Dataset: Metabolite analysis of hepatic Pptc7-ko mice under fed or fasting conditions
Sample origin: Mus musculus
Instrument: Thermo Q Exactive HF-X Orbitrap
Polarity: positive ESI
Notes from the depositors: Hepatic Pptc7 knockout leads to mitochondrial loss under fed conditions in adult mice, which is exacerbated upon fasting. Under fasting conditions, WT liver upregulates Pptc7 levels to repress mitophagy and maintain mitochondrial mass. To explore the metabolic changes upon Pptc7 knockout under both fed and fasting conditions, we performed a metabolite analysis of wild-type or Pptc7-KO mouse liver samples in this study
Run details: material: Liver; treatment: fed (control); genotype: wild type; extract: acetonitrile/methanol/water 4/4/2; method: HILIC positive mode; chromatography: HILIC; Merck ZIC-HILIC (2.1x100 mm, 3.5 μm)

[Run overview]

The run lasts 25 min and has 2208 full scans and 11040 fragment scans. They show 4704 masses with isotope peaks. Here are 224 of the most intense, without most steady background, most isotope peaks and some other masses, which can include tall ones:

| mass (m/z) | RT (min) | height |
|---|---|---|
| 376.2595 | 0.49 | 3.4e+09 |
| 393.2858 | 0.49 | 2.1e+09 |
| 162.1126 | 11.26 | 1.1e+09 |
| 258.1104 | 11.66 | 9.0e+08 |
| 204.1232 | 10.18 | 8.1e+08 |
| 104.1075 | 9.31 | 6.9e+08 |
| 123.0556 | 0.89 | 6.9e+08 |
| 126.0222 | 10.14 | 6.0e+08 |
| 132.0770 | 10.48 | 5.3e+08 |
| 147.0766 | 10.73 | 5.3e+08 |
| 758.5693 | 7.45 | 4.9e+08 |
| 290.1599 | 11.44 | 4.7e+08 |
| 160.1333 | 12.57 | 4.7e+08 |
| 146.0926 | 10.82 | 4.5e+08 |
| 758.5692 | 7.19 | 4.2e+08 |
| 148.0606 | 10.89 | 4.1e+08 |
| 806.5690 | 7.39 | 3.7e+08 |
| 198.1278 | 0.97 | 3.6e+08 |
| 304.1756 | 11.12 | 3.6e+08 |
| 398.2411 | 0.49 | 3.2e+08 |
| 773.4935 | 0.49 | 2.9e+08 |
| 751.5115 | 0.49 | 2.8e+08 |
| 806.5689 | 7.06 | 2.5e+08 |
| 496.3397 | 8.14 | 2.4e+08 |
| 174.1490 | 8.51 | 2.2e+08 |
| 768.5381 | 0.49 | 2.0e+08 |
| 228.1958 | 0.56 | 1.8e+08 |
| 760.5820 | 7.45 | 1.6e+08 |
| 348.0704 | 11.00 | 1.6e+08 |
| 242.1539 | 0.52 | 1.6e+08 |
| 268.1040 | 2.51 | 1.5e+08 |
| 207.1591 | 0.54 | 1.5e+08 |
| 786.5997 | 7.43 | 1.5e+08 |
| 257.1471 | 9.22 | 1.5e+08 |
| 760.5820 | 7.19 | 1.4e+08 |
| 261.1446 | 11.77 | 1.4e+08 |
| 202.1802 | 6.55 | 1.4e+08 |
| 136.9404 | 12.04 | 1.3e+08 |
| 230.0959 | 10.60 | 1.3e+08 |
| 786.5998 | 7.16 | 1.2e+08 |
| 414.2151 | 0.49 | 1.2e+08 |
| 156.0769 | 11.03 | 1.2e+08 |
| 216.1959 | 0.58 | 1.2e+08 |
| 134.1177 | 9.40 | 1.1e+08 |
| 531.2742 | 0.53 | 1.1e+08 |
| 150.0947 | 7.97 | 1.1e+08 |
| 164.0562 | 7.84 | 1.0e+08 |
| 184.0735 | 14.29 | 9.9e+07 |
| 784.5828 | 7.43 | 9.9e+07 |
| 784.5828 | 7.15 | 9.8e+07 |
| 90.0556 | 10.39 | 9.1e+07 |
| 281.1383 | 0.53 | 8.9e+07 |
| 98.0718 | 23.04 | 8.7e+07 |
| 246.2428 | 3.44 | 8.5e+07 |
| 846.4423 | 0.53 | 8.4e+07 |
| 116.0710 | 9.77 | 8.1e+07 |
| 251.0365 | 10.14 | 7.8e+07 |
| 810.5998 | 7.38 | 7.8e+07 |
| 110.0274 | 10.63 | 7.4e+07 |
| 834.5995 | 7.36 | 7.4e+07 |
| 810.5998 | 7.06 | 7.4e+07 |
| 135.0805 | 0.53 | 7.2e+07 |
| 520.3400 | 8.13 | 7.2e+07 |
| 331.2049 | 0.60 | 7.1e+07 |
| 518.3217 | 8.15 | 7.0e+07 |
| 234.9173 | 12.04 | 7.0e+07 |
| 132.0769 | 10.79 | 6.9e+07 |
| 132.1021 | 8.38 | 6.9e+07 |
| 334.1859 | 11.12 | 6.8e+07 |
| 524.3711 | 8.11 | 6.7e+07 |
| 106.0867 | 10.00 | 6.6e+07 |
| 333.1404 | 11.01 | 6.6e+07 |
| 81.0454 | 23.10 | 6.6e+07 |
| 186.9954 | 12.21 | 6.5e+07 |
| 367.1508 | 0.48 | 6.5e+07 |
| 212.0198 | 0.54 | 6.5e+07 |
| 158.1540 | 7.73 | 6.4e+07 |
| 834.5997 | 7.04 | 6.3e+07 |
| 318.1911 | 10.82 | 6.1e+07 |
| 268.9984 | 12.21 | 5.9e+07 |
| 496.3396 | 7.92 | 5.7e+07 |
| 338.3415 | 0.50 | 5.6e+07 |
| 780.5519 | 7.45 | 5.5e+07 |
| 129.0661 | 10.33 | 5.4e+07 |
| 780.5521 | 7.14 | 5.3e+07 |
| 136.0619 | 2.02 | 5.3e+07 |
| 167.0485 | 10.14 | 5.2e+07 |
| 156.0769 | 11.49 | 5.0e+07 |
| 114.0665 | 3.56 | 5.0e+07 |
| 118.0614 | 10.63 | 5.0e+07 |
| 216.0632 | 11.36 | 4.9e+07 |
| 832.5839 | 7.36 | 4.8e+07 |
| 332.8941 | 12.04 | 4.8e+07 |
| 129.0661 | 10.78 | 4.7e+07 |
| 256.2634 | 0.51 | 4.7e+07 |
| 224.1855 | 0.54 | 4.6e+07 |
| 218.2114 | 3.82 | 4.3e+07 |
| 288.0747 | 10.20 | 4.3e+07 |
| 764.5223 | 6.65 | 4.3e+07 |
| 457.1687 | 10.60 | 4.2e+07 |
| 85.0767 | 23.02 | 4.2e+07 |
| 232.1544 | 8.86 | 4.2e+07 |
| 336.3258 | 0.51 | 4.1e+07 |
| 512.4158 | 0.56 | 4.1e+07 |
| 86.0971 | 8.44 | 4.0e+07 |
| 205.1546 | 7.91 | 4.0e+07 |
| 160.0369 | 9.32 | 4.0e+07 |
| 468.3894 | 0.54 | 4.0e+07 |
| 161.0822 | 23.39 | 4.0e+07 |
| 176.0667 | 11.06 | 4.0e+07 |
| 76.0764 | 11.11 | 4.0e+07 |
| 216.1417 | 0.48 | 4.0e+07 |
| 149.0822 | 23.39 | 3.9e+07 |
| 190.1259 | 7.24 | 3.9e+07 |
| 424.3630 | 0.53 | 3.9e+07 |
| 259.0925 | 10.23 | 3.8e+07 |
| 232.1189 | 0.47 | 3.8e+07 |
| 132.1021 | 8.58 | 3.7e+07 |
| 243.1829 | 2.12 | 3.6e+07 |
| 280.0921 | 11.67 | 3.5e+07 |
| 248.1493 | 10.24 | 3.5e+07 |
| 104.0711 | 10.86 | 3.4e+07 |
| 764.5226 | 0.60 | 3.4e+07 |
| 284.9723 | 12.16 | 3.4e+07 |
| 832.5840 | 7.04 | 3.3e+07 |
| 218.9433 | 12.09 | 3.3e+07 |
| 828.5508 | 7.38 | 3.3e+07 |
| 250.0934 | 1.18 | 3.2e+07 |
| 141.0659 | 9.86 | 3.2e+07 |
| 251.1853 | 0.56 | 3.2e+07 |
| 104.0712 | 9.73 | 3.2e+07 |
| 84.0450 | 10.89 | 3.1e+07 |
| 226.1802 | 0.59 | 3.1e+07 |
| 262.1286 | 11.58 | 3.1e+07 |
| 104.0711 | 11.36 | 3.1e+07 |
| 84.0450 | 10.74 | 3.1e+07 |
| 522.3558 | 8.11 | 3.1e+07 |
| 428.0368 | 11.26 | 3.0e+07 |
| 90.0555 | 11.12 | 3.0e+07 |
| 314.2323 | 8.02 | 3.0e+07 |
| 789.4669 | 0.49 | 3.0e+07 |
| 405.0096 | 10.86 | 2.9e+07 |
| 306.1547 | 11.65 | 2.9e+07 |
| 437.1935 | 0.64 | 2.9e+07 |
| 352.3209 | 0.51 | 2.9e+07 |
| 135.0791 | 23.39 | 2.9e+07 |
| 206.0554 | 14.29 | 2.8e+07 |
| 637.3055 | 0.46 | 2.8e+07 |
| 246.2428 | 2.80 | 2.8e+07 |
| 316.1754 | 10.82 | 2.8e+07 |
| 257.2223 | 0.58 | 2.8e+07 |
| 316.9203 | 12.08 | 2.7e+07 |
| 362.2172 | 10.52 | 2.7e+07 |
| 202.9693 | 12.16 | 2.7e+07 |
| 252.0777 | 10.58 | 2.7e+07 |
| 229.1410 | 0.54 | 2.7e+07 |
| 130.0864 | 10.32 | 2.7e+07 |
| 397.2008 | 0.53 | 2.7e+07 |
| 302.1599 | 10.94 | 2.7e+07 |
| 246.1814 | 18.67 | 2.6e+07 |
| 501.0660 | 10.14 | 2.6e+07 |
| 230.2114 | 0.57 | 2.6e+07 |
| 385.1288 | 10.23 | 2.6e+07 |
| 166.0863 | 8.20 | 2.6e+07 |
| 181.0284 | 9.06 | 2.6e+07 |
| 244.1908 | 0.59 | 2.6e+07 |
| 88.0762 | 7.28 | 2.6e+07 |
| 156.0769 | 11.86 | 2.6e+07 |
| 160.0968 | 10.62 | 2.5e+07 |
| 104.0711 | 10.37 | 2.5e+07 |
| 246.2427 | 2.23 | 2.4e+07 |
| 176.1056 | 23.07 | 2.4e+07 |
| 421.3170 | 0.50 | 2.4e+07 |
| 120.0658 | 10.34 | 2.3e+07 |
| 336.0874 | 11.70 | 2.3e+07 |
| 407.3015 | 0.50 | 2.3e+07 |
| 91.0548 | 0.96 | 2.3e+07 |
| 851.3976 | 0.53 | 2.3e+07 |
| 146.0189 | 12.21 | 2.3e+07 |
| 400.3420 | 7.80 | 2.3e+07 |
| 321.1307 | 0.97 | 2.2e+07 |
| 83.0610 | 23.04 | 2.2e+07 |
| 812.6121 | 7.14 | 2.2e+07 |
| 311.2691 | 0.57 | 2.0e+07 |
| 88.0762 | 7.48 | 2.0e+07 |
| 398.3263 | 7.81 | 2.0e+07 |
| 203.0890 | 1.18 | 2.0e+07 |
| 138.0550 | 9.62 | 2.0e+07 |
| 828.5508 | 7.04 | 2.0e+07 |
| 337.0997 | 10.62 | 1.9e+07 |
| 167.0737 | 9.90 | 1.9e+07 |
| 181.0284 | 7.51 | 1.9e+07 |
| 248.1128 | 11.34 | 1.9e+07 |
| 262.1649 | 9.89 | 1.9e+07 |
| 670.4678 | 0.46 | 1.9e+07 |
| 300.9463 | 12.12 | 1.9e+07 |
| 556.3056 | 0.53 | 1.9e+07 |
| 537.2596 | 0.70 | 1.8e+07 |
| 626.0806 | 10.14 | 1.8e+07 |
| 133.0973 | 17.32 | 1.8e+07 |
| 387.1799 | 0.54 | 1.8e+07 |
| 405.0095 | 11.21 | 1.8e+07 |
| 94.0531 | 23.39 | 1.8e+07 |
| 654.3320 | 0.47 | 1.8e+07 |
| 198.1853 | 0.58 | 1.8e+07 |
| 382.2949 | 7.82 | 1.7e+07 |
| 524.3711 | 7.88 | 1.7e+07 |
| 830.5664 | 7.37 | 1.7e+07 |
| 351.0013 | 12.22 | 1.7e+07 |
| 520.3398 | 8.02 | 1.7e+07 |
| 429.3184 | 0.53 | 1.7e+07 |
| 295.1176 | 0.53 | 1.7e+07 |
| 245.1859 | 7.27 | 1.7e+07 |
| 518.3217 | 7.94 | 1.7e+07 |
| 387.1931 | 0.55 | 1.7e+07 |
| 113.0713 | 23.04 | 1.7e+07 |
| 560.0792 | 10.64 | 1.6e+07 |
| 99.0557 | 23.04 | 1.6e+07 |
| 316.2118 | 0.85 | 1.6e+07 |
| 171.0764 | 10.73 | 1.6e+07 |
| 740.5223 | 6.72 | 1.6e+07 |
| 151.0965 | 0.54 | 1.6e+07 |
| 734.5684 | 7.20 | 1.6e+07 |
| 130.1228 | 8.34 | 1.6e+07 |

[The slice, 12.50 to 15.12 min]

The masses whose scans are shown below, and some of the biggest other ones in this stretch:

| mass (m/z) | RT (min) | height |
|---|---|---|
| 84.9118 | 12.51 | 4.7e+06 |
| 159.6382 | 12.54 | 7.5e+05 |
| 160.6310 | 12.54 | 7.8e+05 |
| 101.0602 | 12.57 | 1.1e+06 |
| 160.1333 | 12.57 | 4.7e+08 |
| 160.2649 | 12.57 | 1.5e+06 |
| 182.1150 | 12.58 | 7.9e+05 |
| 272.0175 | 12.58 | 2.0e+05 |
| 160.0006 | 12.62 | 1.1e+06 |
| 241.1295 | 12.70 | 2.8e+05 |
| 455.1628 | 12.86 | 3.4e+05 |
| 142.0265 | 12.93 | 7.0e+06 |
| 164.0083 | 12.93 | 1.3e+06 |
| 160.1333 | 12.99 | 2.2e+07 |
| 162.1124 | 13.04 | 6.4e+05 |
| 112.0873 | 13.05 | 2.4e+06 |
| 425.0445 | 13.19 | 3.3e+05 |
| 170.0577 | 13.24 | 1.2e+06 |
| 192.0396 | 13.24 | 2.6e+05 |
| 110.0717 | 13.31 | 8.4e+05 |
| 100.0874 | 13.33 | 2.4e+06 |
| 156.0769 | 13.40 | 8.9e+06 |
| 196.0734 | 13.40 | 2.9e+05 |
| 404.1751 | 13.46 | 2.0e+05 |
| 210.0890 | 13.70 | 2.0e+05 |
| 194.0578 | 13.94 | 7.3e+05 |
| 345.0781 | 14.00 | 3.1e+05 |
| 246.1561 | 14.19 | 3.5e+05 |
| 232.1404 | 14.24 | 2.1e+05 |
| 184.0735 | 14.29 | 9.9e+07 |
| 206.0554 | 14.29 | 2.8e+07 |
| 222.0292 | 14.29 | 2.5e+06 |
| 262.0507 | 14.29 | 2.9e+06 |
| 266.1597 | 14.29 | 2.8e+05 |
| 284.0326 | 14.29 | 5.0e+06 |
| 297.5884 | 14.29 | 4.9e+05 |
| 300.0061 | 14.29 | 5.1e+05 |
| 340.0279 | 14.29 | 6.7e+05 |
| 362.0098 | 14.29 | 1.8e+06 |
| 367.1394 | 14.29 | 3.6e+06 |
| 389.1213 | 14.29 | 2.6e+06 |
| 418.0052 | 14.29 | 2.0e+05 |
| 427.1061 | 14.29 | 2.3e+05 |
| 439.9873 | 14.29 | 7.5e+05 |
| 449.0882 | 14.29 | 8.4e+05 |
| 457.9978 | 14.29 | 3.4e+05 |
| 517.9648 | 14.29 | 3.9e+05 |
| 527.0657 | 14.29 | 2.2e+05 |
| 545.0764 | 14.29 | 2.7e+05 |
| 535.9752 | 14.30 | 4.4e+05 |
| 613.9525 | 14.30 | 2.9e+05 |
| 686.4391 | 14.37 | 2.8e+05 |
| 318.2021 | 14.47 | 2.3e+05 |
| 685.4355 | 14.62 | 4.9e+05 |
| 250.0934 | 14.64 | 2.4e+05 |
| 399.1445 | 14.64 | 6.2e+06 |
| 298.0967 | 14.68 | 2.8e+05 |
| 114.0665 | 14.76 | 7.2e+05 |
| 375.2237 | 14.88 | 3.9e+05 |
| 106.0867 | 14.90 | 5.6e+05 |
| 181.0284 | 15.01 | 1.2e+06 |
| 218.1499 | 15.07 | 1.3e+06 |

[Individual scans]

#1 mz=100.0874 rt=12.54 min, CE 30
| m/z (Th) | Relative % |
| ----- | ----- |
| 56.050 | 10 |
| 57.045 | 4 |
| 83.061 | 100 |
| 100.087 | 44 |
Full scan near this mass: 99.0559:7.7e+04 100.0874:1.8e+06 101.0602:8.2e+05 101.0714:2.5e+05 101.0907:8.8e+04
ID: C4H10N3+; most likely C4H9N3 as [M+H]+. No structure assigned.
Fragment ions:
100.087 C4H10N3+ precursor
83.061 C4H7N2+ (NH3 lost)
56.050 C3H6N+ (CH4N2 lost)

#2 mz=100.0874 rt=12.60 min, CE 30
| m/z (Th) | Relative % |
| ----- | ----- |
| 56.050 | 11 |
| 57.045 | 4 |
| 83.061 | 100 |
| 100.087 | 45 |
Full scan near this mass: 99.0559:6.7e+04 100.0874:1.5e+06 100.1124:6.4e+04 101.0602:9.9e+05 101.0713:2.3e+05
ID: C4H10N3+; most likely C4H9N3 as [M+H]+. No structure assigned.
Fragment ions:
100.087 C4H10N3+ precursor
83.061 C4H7N2+ (NH3 lost)
56.050 C3H6N+ (CH4N2 lost)

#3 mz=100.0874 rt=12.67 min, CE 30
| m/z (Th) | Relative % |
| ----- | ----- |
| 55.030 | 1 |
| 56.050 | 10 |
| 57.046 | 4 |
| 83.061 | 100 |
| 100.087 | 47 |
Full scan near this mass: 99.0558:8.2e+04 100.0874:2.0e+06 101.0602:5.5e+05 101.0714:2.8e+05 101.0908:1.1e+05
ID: C4H10N3+; most likely C4H9N3 as [M+H]+. No structure assigned.
Fragment ions:
100.087 C4H10N3+ precursor
83.061 C4H7N2+ (NH3 lost)
56.050 C3H6N+ (CH4N2 lost)

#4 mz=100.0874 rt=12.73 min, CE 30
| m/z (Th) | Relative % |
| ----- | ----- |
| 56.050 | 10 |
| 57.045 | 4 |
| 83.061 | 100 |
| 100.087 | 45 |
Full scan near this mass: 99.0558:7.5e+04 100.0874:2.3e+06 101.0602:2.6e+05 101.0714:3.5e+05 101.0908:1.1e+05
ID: C4H10N3+; most likely C4H9N3 as [M+H]+. No structure assigned.
Fragment ions:
100.087 C4H10N3+ precursor
83.061 C4H7N2+ (NH3 lost)
57.045 C2H5N2+ (C2H5N lost)
56.050 C3H6N+ (CH4N2 lost)

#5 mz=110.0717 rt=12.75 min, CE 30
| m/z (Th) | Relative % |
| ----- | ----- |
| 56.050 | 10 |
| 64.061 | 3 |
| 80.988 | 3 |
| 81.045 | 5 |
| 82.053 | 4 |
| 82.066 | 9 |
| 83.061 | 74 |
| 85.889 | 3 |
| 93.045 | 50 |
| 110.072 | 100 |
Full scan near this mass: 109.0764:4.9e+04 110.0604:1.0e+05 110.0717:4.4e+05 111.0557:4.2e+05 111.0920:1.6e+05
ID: Composition C5H8N3+; not identified further. May be an in-source fragment.
Fragment ions:
110.072 C5H8N3+ precursor
93.045 C5H5N2+ (NH3 lost)
83.061 C4H7N2+ (HCN lost)
81.045 C4H5N2+ (CH3N lost)
56.050 C3H6N+ (C2H2N2 lost)

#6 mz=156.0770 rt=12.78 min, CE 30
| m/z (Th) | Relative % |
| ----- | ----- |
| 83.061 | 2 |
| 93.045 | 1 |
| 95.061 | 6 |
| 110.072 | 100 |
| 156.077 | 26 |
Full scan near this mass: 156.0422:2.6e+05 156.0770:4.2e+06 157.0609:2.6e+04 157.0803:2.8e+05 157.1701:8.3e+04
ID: histidine, NC(Cc1c[nH]cn1)C(=O)O; C6H9N3O2, [M+H]+. No standard was run.
Structure candidates for C6H9N3O2 [M+H]+, most likely first:
91% histidine, NC(Cc1c[nH]cn1)C(=O)O
9% something else
Fragment ions:
156.077 C6H10N3O2+ precursor
110.072 C5H8N3+ histidine immonium
95.061 C5H7N2+ (CH3NO2 lost)

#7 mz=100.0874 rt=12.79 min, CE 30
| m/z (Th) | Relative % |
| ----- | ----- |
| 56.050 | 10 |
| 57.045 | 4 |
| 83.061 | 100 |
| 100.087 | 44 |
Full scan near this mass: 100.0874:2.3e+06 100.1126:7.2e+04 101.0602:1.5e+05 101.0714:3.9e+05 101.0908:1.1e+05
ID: C4H10N3+; most likely C4H9N3 as [M+H]+. No structure assigned.
Fragment ions:
100.087 C4H10N3+ precursor
83.061 C4H7N2+ (NH3 lost)
57.045 C2H5N2+ (C2H5N lost)
56.050 C3H6N+ (CH4N2 lost)

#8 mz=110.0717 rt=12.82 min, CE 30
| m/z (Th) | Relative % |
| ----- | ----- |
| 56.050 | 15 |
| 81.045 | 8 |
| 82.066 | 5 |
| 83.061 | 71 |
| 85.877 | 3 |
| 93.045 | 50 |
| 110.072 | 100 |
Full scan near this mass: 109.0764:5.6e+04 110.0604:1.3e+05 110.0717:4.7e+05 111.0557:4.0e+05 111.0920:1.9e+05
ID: Appears at about the same time as scan 6, whose fragments include this mass, so it may be a piece broken off in the ion source. From this scan alone: Composition C5H8N3+; not identified further. May be an in-source fragment.
Fragment ions:
110.072 C5H8N3+ precursor
93.045 C5H5N2+ (NH3 lost)
83.061 C4H7N2+ (HCN lost)
81.045 C4H5N2+ (CH3N lost)
56.050 C3H6N+ (C2H2N2 lost)

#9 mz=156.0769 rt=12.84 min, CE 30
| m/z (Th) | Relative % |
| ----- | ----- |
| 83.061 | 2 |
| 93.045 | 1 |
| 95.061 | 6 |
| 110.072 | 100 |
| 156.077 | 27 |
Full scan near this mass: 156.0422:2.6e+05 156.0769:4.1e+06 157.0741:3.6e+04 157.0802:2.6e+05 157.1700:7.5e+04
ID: histidine, NC(Cc1c[nH]cn1)C(=O)O; C6H9N3O2, [M+H]+. No standard was run.
Structure candidates for C6H9N3O2 [M+H]+, most likely first:
91% histidine, NC(Cc1c[nH]cn1)C(=O)O
9% something else
Fragment ions:
156.077 C6H10N3O2+ precursor
110.072 C5H8N3+ histidine immonium
95.061 C5H7N2+ (CH3NO2 lost)

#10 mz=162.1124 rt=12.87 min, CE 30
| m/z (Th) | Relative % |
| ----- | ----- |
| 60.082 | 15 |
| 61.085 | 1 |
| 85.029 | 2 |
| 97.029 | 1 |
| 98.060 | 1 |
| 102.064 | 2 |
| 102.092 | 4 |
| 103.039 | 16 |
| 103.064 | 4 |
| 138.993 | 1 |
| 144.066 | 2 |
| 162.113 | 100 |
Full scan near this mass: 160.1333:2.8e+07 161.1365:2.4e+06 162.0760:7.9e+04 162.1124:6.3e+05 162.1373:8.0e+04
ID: Composition C7H16NO3+; not identified further.
Fragment ions:
162.113 C7H16NO3+ precursor
103.039 C4H7O3+ (C3H9N lost)
102.092 C5H12NO+ (C2H4O2 lost)
98.060 C5H8NO+
85.029 C4H5O2+
60.082 C3H10N+

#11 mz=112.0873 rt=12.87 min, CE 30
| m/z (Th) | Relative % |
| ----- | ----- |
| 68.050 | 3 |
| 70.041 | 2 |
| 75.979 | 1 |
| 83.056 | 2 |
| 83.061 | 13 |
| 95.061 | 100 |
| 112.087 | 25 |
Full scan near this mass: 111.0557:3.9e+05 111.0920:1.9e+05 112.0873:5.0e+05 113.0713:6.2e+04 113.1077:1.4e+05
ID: Histamine, NCCc1c[nH]cn1; C5H9N3, [M+H]+. No standard was run.
Structure candidates for C5H9N3 [M+H]+, most likely first:
96% Histamine, NCCc1c[nH]cn1
4% something else
Fragment ions:
112.087 C5H10N3+ precursor
95.061 C5H7N2+ (NH3 lost)
83.061 C4H7N2+ (CH3N lost)

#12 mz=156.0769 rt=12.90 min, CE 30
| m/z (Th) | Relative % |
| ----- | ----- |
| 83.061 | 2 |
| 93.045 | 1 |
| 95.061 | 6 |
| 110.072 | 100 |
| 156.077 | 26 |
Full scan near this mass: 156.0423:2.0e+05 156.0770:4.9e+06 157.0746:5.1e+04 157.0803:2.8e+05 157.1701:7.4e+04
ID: histidine, NC(Cc1c[nH]cn1)C(=O)O; C6H9N3O2, [M+H]+. No standard was run. Class: Carboxylic acids and derivatives.
Structure candidates for C6H9N3O2 [M+H]+, most likely first:
91% histidine, NC(Cc1c[nH]cn1)C(=O)O
9% something else
Fragment ions:
156.077 C6H10N3O2+ precursor
110.072 C5H8N3+ histidine immonium
95.061 C5H7N2+ (CH3NO2 lost)

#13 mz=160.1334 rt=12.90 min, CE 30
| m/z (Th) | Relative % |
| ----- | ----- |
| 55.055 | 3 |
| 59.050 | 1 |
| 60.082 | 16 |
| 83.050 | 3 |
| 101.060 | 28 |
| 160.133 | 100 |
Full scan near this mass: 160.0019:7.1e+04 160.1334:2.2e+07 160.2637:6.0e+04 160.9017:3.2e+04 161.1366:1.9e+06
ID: Composition C8H18NO2+; not identified further.
Fragment ions:
160.133 C8H18NO2+ precursor
101.060 C5H9O2+ (C3H9N lost)
83.050 C5H7O+
60.082 C3H10N+
55.055 C4H7+

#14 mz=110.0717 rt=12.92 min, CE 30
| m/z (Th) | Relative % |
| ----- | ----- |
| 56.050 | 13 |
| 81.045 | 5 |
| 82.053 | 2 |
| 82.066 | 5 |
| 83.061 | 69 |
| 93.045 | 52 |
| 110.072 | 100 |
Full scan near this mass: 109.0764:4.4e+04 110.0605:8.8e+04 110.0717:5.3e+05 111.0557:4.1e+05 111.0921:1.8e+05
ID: Elutes with scan 6, whose fragments include this mass, so it may be a piece broken off in the ion source. Going by this scan only: Composition C5H8N3+; not identified further. May be an in-source fragment.
Fragment ions:
110.072 C5H8N3+ precursor
93.045 C5H5N2+ (NH3 lost)
83.061 C4H7N2+ (HCN lost)
81.045 C4H5N2+ (CH3N lost)
56.050 C3H6N+ (C2H2N2 lost)

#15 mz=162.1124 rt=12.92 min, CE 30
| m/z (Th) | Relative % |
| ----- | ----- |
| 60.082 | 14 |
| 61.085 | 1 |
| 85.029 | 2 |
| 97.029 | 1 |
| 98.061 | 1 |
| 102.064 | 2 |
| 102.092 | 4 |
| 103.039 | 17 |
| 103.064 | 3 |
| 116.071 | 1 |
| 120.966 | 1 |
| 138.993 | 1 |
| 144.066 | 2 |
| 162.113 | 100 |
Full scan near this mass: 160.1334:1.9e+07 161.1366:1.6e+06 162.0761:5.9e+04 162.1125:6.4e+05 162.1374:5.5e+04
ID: Composition C7H16NO3+; not identified further.
Fragment ions:
162.113 C7H16NO3+ precursor
116.071 C5H10NO2+ (C2H6O lost)
103.039 C4H7O3+ (C3H9N lost)
102.092 C5H12NO+ (C2H4O2 lost)
98.061 C5H8NO+
85.029 C4H5O2+
60.082 C3H10N+

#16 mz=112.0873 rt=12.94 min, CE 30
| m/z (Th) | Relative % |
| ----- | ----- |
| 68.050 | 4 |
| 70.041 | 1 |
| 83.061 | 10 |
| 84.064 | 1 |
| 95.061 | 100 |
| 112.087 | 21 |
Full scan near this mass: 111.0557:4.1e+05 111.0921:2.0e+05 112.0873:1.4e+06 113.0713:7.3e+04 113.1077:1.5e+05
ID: Histamine, NCCc1c[nH]cn1; C5H9N3, [M+H]+. No standard was run. Class: Organonitrogen compounds.
Structure candidates for C5H9N3 [M+H]+, most likely first:
97% Histamine, NCCc1c[nH]cn1
3% something else
Fragment ions:
112.087 C5H10N3+ precursor
95.061 C5H7N2+ (NH3 lost)
83.061 C4H7N2+ (CH3N lost)
68.050 C4H6N+ (CH4N2 lost)

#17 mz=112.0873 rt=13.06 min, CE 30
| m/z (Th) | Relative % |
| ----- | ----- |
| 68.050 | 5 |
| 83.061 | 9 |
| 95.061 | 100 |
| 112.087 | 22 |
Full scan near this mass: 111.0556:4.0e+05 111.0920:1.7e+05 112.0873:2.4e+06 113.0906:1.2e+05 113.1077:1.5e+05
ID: Histamine, NCCc1c[nH]cn1; C5H9N3, [M+H]+. No standard was run.
Structure candidates for C5H9N3 [M+H]+, most likely first:
97% Histamine, NCCc1c[nH]cn1
3% something else
Fragment ions:
112.087 C5H10N3+ precursor
95.061 C5H7N2+ (NH3 lost)
83.061 C4H7N2+ (CH3N lost)
68.050 C4H6N+ (CH4N2 lost)

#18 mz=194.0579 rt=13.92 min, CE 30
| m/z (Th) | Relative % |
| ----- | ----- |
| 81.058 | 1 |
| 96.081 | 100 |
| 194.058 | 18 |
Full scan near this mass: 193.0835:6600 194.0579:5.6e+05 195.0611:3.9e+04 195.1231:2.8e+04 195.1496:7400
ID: Composition C6H13NO4P+; not identified further.
Fragment ions:
194.058 C6H13NO4P+ precursor
96.081 C6H10N+ (H3PO4 lost)

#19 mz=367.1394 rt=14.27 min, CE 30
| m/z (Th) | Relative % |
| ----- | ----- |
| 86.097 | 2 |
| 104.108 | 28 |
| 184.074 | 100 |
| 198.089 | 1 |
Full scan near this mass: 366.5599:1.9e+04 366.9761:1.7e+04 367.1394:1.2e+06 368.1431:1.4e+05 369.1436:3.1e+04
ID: Composition C10H29N2O8P2+; not identified further. Another ion of the same compound would help confirm this.
Fragment ions:
184.074 C5H15NO4P+
104.108 C5H14NO+

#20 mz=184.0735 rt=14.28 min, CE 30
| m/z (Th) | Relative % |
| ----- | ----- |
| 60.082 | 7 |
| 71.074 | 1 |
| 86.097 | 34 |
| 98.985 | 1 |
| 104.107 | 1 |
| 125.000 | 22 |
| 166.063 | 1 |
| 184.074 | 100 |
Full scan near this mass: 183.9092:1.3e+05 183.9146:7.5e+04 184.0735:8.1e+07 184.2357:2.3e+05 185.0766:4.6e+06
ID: Composition C5H15NO4P+; not identified further.
Fragment ions:
184.074 C5H15NO4P+ precursor
125.000 C2H6O4P+ (C3H9N lost)
86.097 C5H12N+ (H3PO4 lost)
60.082 C3H10N+

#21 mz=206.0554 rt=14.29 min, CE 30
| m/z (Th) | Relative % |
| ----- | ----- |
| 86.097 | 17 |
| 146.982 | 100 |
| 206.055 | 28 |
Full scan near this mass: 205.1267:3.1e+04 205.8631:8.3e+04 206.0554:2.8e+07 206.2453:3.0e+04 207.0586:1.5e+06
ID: Elutes with scan 20, and the two masses fit one molecule, C5H14NO4P, as [M+H]+ there and [M+Na]+ here. Likely Phosphocholine, C[N+](C)(C)CCOP(=O)([O-])O (C5H14NO4P, [M+Na]+).
Structure candidates for C5H14NO4P [M+Na]+, most likely first:
89% Phosphocholine, C[N+](C)(C)CCOP(=O)([O-])O
11% something else
Fragment ions:
206.055 C5H14NNaO4P+ precursor
146.982 C2H5NaO4P+ (C3H9N lost)
86.097 C5H12N+

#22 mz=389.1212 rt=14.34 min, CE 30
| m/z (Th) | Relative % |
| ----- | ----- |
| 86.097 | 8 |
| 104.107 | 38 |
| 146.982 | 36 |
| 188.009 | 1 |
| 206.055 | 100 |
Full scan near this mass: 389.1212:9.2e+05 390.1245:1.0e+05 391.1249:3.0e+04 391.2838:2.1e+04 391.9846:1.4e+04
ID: Elutes with scan 21, and the two masses fit one molecule, C5H14NO4P, as [M+Na]+ there and [2M+Na]+ here. Likely Phosphocholine, C[N+](C)(C)CCOP(=O)([O-])O (C5H14NO4P, [2M+Na]+). Another ion of the same compound would help confirm this.
Fragment ions:
206.055 C5H14NNaO4P+
104.107 C5H14NO+ choline
86.097 C5H12N+

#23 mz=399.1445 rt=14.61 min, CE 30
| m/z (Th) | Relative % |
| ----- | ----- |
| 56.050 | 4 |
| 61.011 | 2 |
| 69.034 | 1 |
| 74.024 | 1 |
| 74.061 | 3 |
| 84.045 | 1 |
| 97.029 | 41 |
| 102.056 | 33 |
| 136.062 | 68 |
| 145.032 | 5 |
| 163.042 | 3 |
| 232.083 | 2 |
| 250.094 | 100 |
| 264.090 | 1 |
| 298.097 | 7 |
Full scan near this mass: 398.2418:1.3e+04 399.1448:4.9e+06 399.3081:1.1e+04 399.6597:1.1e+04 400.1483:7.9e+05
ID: Neutral formula C15H22N6O5S ([M+H]+); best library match S-adenosyl-L-methionine, SMILES C[S+](CCC(N)C(=O)[O-])CC1OC(n2cnc3c(N)ncnc32)C(O)C1O.
Fragment ions:
298.097 C11H16N5O3S+
264.090 C10H18NO5S+ (piece *C1OC(C[S+](C)CCC(N)C(=O)[O-])C(O)C1O)
250.094 C10H12N5O3+ (piece *CC1OC(n2cnc3c(N)ncnc32)C(O)C1O)
232.083 C10H10N5O2+
163.042 C6H11O3S+
145.032 C6H9O2S+
136.062 C5H6N5+ protonated adenine
102.056 C4H8NO2+
97.029 C5H5O2+
84.045 C4H6NO+
74.061 C3H8NO+
74.024 C2H4NO2+
69.034 C4H5O+
61.011 C2H5S+
56.050 C3H6N+

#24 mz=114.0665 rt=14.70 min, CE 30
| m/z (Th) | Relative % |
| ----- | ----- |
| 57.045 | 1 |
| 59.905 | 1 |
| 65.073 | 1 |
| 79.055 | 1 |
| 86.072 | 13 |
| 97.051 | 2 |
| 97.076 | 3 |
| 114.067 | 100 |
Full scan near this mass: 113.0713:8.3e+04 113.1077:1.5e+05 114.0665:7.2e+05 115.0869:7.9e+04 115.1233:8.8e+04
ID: C4H8N3O+; most likely C4H7N3O as [M+H]+. No structure assigned.
Structure candidates, most likely first:
35% Creatinine, CN1CC(=O)NC1=N as [M+H]+
7% Creatine, CN(CC(=O)O)C(=N)N as [M+H-H2O]+
58% something else
Fragment ions:
114.067 C4H8N3O+ precursor
86.072 C3H8N3+ (CO lost)
57.045 C2H5N2+ (C2H3NO lost)

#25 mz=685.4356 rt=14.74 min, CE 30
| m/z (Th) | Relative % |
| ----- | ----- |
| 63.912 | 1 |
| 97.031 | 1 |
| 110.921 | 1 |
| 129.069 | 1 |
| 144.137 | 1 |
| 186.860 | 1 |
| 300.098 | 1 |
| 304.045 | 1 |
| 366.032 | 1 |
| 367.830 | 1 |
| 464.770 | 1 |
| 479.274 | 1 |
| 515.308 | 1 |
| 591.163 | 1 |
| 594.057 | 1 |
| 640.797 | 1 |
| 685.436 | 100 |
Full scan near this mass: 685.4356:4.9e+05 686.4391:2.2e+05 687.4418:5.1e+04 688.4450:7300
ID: Composition C42H63NaO4P+; not identified further. Another ion of the same compound would help confirm this.

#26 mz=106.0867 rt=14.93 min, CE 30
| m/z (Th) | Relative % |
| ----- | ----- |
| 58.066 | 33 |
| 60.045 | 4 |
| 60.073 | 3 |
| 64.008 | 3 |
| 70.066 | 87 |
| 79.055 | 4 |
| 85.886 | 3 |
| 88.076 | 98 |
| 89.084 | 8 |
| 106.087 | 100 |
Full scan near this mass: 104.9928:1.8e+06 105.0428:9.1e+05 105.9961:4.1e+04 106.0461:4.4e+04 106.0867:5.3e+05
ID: Tentatively Diethanolamine, OCCNCCO (C4H11NO2, [M+H]+).
Structure candidates for C4H11NO2 [M+H]+, most likely first:
62% Diethanolamine, OCCNCCO
38% something else
Fragment ions:
106.087 C4H12NO2+ precursor
88.076 C4H10NO+ (H2O lost)
70.066 C4H8N+ (2 H2O lost)
60.045 C2H6NO+ (C2H6O lost)
58.066 C3H8N+ (CH4O2 lost)

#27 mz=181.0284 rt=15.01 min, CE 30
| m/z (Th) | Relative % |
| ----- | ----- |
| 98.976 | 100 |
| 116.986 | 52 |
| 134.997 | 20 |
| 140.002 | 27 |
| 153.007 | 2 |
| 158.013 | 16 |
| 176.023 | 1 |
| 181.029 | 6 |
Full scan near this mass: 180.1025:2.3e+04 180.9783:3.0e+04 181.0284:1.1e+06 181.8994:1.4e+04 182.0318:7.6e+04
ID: Likely calcium adduct ion: CaC6H9N2O2+.

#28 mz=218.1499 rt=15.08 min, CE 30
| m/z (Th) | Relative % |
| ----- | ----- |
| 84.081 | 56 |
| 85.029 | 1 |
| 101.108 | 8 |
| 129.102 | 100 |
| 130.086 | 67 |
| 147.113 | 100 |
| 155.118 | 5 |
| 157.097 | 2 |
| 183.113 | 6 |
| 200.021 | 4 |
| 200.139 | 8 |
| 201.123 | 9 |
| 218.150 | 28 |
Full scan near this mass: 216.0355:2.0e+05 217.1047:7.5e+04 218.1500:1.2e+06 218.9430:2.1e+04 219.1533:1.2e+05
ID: Composition C9H20N3O3+; not identified further. Class: Carboxylic acids and derivatives.
Fragment ions:
218.150 C9H20N3O3+ precursor
201.123 C9H17N2O3+ (NH3 lost)
200.139 C9H18N3O2+ (H2O lost)
183.113 C9H15N2O2+ (H2O + NH3 lost)
155.118 C8H15N2O+ (CH5NO2 lost)
147.113 C6H15N2O2+ (C3H5NO lost)
130.086 C6H12NO2+ (C3H8N2O lost)
129.102 C6H13N2O+ (C3H7NO2 lost)
101.108 C5H13N2+
84.081 C5H10N+

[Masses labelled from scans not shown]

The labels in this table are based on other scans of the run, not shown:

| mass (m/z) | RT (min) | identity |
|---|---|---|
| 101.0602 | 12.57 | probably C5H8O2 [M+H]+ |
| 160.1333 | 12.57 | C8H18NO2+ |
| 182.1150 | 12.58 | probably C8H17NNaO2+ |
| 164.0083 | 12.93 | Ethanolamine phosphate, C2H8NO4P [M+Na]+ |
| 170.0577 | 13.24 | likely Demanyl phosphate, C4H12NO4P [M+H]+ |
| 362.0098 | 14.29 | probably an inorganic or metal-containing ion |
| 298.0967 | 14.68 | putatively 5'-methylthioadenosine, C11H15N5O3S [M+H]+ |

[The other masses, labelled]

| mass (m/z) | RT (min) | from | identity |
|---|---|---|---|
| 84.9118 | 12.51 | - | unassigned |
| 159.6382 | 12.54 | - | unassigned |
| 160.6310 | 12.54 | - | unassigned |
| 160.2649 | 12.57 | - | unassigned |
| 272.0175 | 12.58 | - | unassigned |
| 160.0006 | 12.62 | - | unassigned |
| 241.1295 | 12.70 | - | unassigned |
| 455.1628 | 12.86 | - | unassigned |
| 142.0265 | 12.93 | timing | probably [M+H]+ of the molecule that gives 164.0083 (Ethanolamine phosphate) |
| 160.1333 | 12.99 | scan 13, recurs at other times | C8H18NO2+ (perhaps background, or a peak's tail) |
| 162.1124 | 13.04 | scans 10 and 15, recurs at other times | C7H16NO3+ (perhaps background, or a peak's tail) |
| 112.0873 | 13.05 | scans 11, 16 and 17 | Histamine, C5H9N3 [M+H]+ |
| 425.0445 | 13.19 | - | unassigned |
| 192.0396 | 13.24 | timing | probably [M+Na]+ of the molecule that gives 170.0577 (likely Demanyl phosphate) |
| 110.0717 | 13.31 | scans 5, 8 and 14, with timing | C5H8N3+, probably an in-source fragment of the molecule that gives 156.0769 (histidine) |
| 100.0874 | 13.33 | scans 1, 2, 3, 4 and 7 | probably C4H9N3 [M+H]+ |
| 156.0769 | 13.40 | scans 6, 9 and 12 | histidine, C6H9N3O2 [M+H]+ |
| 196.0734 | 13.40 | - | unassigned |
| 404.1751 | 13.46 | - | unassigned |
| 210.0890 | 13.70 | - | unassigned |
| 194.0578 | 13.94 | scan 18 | C6H13NO4P+ |
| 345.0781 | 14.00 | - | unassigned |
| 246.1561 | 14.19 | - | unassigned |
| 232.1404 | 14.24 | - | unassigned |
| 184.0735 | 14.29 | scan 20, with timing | probably [M+H]+ of the molecule that gives 206.0554 (likely Phosphocholine) |
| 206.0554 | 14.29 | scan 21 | likely Phosphocholine, C5H14NO4P [M+Na]+ |
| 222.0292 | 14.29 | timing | probably [M+K]+ of the molecule that gives 206.0554 (likely Phosphocholine) |
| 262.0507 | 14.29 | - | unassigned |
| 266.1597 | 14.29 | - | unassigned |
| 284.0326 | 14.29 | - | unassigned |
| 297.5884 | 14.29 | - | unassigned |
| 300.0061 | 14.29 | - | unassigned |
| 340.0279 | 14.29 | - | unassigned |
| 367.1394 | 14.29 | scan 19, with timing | probably [2M+H]+ of the molecule that gives 206.0554 (likely Phosphocholine) |
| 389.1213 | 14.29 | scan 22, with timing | probably [2M+Na]+ of the molecule that gives 206.0554 (likely Phosphocholine) |
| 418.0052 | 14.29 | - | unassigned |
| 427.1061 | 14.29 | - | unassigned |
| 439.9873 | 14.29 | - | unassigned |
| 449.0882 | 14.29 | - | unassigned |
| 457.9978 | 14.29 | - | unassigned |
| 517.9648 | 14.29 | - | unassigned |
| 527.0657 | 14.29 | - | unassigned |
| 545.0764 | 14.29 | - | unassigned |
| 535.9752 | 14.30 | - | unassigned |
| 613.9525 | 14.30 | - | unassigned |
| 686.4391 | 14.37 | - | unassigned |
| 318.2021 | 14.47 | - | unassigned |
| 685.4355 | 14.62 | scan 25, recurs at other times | probably C42H63NaO4P+ (perhaps background, or a peak's tail) |
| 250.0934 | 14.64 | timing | probably an in-source fragment of the molecule that gives 399.1445 (putatively S-adenosyl-L-methionine) |
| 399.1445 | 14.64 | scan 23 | putatively S-adenosyl-L-methionine, C15H22N6O5S [M+H]+ |
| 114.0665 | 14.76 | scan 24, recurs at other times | probably C4H7N3O [M+H]+ (perhaps background, or a peak's tail) |
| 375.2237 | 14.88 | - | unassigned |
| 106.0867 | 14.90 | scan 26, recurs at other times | tentatively Diethanolamine, C4H11NO2 [M+H]+, usually a lab contaminant (perhaps background, or a peak's tail) |
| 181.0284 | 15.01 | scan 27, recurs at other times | probably a calcium adduct ion (perhaps background, or a peak's tail) |
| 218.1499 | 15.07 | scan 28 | C9H20N3O3+ |

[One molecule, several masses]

- At 12.93 min, 2 masses probably come from one molecule, Ethanolamine phosphate (C2H8NO4P): 164.0083 [M+Na]+ and 142.0265 [M+H]+.
- At 13.24 min, 2 masses probably come from one molecule, likely Demanyl phosphate (C4H12NO4P): 170.0577 [M+H]+ and 192.0396 [M+Na]+.
- At 13.40 min, 2 masses probably come from one molecule, histidine (C6H9N3O2): 156.0769 [M+H]+ and 110.0717 fragment.
- At 14.29 min, 5 masses probably come from one molecule, likely Phosphocholine (C5H14NO4P): 206.0554 [M+Na]+, 184.0735 [M+H]+, 222.0292 [M+K]+, 367.1394 [2M+H]+ and 389.1213 [2M+Na]+.
- At 14.64 min, 2 masses probably come from one molecule, putatively S-adenosyl-L-methionine (C15H22N6O5S): 399.1445 [M+H]+ and 250.0934 fragment.